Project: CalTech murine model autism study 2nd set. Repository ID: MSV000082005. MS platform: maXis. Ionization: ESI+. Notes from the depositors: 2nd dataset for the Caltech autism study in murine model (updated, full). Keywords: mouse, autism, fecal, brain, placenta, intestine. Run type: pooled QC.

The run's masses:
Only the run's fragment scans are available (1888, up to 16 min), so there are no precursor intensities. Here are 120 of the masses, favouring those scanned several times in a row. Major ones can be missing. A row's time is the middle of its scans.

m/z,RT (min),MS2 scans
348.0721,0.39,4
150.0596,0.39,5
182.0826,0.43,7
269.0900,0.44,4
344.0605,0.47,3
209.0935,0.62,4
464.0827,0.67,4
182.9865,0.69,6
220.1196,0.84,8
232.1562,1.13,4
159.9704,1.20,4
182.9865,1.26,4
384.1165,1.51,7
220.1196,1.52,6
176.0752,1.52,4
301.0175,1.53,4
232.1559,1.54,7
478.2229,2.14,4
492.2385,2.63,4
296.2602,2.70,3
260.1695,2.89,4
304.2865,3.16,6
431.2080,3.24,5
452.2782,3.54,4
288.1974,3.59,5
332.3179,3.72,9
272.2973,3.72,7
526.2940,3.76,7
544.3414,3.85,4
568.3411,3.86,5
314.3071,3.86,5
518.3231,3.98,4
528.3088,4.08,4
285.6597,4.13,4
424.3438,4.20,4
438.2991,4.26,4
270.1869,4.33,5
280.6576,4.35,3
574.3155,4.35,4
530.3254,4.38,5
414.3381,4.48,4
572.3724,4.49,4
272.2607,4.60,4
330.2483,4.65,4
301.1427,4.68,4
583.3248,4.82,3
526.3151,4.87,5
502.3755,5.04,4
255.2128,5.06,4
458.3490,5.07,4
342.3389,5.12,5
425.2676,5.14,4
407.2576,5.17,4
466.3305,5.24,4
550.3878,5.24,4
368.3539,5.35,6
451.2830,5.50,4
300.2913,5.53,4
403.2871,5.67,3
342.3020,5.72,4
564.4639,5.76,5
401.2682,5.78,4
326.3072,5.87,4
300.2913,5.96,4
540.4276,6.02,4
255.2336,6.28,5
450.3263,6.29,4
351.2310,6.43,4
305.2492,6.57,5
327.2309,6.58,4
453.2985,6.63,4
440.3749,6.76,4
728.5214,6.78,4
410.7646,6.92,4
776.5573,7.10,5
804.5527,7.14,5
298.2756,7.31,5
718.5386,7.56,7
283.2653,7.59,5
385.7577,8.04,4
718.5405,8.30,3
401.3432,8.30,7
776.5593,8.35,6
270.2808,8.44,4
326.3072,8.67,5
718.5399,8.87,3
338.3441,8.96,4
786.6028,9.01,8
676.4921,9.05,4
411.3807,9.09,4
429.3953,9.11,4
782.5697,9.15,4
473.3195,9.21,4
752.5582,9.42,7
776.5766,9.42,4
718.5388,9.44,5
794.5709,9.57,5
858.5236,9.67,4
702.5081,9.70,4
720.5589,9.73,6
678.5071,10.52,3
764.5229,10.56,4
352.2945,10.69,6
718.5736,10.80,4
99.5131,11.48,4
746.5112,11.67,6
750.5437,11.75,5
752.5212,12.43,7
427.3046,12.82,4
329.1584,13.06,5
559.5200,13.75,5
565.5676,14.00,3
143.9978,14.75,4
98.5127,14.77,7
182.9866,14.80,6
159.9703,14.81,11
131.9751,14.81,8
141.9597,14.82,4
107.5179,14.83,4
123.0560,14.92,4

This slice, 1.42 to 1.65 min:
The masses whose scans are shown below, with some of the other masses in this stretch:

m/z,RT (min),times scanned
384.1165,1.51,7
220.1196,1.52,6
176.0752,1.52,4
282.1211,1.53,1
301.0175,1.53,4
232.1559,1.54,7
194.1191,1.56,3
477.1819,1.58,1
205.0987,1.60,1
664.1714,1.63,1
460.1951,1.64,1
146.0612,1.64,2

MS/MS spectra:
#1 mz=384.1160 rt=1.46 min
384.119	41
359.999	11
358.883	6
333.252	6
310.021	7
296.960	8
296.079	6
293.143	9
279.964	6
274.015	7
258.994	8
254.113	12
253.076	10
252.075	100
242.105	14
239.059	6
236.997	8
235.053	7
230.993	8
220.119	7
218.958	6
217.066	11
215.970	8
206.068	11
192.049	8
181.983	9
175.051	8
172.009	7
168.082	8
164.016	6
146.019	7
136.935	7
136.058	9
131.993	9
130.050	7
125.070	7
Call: Tentative composition C14H18N5O8+.
Peak formulas, by exact mass:
- 384.119 C14H18N5O8+ (precursor)
- 252.075 C9H10N5O4+
- 175.051 C9H7N2O2+
- 172.009 C2H6NO8+
- 168.082 C12H10N+
- 146.019 C3H4N3O4+
- 131.993 C3H2NO5+
- 130.050 C5H8NO3+

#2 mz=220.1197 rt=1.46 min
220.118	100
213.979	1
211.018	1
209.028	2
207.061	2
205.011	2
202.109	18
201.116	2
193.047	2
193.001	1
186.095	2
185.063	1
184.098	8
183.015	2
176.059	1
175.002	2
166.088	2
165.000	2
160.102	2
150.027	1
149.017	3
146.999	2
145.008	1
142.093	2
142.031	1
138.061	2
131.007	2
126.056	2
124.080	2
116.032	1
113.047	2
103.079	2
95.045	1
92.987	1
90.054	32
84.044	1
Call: [M+H]+ of C9H17NO5, probably pantothenic acid, CC(C)(CO)C(O)C(=O)NCCC(=O)O. Class: Organooxygen compounds. This scan alone may not settle the call.
Structure candidates for C9H17NO5 [M+H]+, most likely first:
- 87% pantothenic acid, CC(C)(CO)C(O)C(=O)NCCC(=O)O
- 13% something else
Peak formulas, by exact mass:
- 220.118 C9H18NO5+ (precursor)
- 202.109 C9H16NO4+ (loss of H2O)
- 184.098 C9H14NO3+ (loss of 2 H2O)
- 166.088 C9H12NO2+ (loss of 3 H2O)
- 126.056 C6H8NO2+
- 90.054 C3H8NO2+
- 84.044 C4H6NO+

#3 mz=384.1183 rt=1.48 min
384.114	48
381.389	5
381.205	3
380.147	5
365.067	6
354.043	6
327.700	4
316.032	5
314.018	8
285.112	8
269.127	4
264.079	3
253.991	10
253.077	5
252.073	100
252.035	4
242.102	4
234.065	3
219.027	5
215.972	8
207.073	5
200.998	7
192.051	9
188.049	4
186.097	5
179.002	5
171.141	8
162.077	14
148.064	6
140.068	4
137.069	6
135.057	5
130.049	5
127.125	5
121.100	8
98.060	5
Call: [M+H]+ of C14H17N5O8, probably S-N6-succinyladenosine, O=C(O)CC(Nc1ncnc2c1ncn2C1OC(CO)C(O)C1O)C(=O)O.
Structure candidates for C14H17N5O8 [M+H]+, most likely first:
- 82% S-N6-succinyladenosine, O=C(O)CC(Nc1ncnc2c1ncn2C1OC(CO)C(O)C1O)C(=O)O
- 18% something else
Peak formulas, by exact mass:
- 384.114 C14H18N5O8+ (precursor)
- 285.112 C12H17N2O6+ (loss of C2HN3O2)
- 269.127 C11H17N4O4+
- 219.027 C6H7N2O7+
- 207.073 C5H11N4O5+
- 135.057 C7H7N2O+
- 121.100 C9H13+
- 98.060 C5H8NO+

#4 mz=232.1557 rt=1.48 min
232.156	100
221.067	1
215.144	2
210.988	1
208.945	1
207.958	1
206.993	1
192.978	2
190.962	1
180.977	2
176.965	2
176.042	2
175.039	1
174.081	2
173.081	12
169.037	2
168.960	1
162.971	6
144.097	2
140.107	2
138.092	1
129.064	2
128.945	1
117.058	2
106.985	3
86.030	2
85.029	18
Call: Tentative composition C11H22NO4+.
Peak formulas, by exact mass:
- 232.156 C11H22NO4+ (precursor)
- 173.081 C8H13O4+ (loss of C3H9N)
- 140.107 C8H14NO+ (loss of C3H8O3)
- 138.092 C8H12NO+
- 85.029 C4H5O2+

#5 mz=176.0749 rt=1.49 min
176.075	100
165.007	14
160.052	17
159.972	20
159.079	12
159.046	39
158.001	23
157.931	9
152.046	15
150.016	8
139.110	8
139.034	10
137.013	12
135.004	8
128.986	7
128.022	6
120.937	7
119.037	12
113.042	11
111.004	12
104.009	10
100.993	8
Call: Composition C7H14NO2S+; not identified further. This scan alone may not settle the call.

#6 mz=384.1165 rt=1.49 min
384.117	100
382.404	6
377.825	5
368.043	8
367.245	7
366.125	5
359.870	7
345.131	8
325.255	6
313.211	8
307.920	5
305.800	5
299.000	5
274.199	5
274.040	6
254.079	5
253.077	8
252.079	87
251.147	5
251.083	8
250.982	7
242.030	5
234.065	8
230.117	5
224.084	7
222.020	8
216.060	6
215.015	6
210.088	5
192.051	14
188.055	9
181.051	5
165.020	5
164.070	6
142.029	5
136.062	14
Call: Composition C14H18N5O8+; not identified further.

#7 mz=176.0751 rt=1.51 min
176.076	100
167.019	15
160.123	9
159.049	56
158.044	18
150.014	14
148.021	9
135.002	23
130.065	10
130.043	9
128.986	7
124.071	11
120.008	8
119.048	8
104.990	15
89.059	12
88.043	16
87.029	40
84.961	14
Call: Tentative composition C7H14NO2S+.

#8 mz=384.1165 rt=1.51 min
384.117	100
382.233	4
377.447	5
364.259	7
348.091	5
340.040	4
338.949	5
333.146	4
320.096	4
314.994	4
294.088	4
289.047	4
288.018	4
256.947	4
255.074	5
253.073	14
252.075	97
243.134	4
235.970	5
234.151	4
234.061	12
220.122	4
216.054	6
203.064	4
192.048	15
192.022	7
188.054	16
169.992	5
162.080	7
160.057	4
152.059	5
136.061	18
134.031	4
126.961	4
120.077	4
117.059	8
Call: [M+H]+ of C14H17N5O8, probably S-N6-succinyladenosine, O=C(O)CC(Nc1ncnc2c1ncn2C1OC(CO)C(O)C1O)C(=O)O.
Structure candidates for C14H17N5O8 [M+H]+, most likely first:
- 79% S-N6-succinyladenosine, O=C(O)CC(Nc1ncnc2c1ncn2C1OC(CO)C(O)C1O)C(=O)O
- 21% something else
Peak formulas, by exact mass:
- 384.117 C14H18N5O8+ (precursor)
- 255.074 C9H11N4O5+
- 252.075 C9H10N5O4+ from *n1cnc2c(NC(CC(=O)O)C(=O)O)ncnc21
- 120.077 C3H10N3O2+

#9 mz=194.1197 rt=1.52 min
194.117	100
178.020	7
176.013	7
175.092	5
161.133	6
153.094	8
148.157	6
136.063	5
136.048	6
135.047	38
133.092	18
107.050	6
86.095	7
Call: Composition C11H16NO2+; not identified further. This scan alone may not settle the call.

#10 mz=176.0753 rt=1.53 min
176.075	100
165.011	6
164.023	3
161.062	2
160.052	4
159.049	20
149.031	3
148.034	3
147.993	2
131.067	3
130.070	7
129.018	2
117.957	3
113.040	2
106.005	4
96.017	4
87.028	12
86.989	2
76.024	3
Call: Ion C7H14NO2S+, likely [M+H]+ of C7H13NO2S; structure open. Class: Carboxylic acids and derivatives. This scan alone may not settle the call.
Structure candidates for C7H13NO2S [M+H]+, most likely first:
- 21% 2-propyl-1,3-thiazolidine-4-carboxylic acid, CCCC1NC(C(=O)O)CS1
- 6% 2-propan-2-yl-1,3-thiazolidine-4-carboxylic acid, CC(C)C1NC(C(=O)O)CS1
- 5% 5,6-dimethylthiomorpholine-3-carboxylic acid, CC1NC(C(=O)O)CSC1C
- 68% something else
Peak formulas, by exact mass:
- 176.075 C7H14NO2S+ (precursor)
- 159.049 C7H11O2S+ (loss of NH3)
- 130.070 C6H12NS+ (loss of CH2O2)
- 87.028 C4H7S+ (loss of C3H7NO2)
- 86.989 C3H3OS+ (loss of C4H11NO)
- 76.024 C2H6NS+

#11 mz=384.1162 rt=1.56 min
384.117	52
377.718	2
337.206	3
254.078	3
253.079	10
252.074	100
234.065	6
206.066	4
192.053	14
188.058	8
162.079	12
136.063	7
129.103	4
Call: C14H17N5O8, seen as [M+H]+. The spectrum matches S-N6-succinyladenosine, c1nc(NC(CC(=O)O)C(=O)O)c2ncn(C3OC(CO)C(O)C3O)c2n1 (MSI level 2). Stereochemistry is not determined. (Nucleosides, nucleotides, and analogues / Purine nucleosides).
Peak formulas, by exact mass:
- 384.117 C14H18N5O8+ (precursor)
- 252.074 C9H10N5O4+ from *n1cnc2c(NC(CC(=O)O)C(=O)O)ncnc21
- 162.079 C7H8N5+

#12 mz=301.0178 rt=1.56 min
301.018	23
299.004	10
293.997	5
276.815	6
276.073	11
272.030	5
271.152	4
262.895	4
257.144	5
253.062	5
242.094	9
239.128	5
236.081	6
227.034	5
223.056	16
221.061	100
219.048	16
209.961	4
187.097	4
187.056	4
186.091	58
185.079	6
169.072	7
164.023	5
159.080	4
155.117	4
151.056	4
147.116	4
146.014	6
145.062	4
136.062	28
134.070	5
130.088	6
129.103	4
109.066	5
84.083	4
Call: Precursor loses SO3 to 221.061. Formula: undetermined. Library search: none.

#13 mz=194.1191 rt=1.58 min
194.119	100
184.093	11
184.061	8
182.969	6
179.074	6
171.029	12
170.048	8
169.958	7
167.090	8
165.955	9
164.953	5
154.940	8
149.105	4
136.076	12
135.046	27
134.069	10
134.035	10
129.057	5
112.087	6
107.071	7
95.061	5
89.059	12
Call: Composition C11H16NO2+; not identified further. This scan alone may not settle the call.

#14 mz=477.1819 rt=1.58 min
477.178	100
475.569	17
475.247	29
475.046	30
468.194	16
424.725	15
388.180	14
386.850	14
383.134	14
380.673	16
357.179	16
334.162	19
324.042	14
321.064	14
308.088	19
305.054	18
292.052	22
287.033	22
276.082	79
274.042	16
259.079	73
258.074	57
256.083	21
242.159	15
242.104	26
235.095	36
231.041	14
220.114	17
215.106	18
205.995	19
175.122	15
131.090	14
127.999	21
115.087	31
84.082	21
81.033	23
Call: Small ions: 115.087 C5H11N2O+, 84.082 C5H10N+. Formula: undetermined. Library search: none.

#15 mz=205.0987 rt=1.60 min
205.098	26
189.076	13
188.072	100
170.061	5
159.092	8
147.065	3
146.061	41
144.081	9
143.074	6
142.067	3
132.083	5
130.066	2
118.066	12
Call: Level 2: Tryptophan | C11H12N2O2 | [M+H]+ | NC(Cc1c[nH]c2ccccc12)C(=O)O The spectrum does not separate it from O=C(O)CNCc1c[nH]c2ccccc12. Belongs to Organoheterocyclic compounds / Indoles and derivatives.
Peak formulas, by exact mass:
- 205.098 C11H13N2O2+ (precursor)
- 188.072 C11H10NO2+ (loss of NH3)
- 170.061 C11H8NO+ (loss of H2O + NH3)
- 159.092 C10H11N2+ (loss of CH2O2)
- 146.061 C9H8NO+ (loss of C2H5NO)
- 144.081 C10H10N+ (loss of CH3NO2)
- 142.067 C10H8N+ (loss of CH5NO2)
- 132.083 C9H10N+ (loss of C2H3NO2)
- 130.066 C9H8N+ (loss of C2H5NO2)
- 118.066 C8H8N+ (loss of C3H5NO2)

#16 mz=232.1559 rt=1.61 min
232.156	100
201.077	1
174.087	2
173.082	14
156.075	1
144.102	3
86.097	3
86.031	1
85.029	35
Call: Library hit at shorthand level: CAR 4:0 | C11H21NO4 | [M+H]+. The spectrum gives chain length, not branching or attachment site. Compound class: acylcarnitine.
Peak formulas, by exact mass:
- 232.156 C11H22NO4+ (precursor)
- 173.082 C8H13O4+ (loss of C3H9N)
- 144.102 C7H14NO2+ (loss of C4H8O2)
- 85.029 C4H5O2+

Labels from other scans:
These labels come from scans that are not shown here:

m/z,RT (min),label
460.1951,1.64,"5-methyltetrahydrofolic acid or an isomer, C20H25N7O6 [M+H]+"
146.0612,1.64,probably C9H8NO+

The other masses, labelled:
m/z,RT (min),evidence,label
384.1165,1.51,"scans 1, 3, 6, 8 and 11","likely S-N6-succinyladenosine, C14H17N5O8 [M+H]+"
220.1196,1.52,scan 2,"likely pantothenic acid, C9H17NO5 [M+H]+"
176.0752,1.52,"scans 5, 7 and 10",probably C7H13NO2S [M+H]+
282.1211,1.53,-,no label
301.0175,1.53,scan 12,no label
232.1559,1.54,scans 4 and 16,"putatively CAR 4:0, C11H21NO4 [M+H]+"
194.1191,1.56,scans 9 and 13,probably C11H16NO2+
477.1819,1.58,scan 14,no label
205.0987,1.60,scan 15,"putatively Tryptophan or an isomer, C11H12N2O2 [M+H]+"
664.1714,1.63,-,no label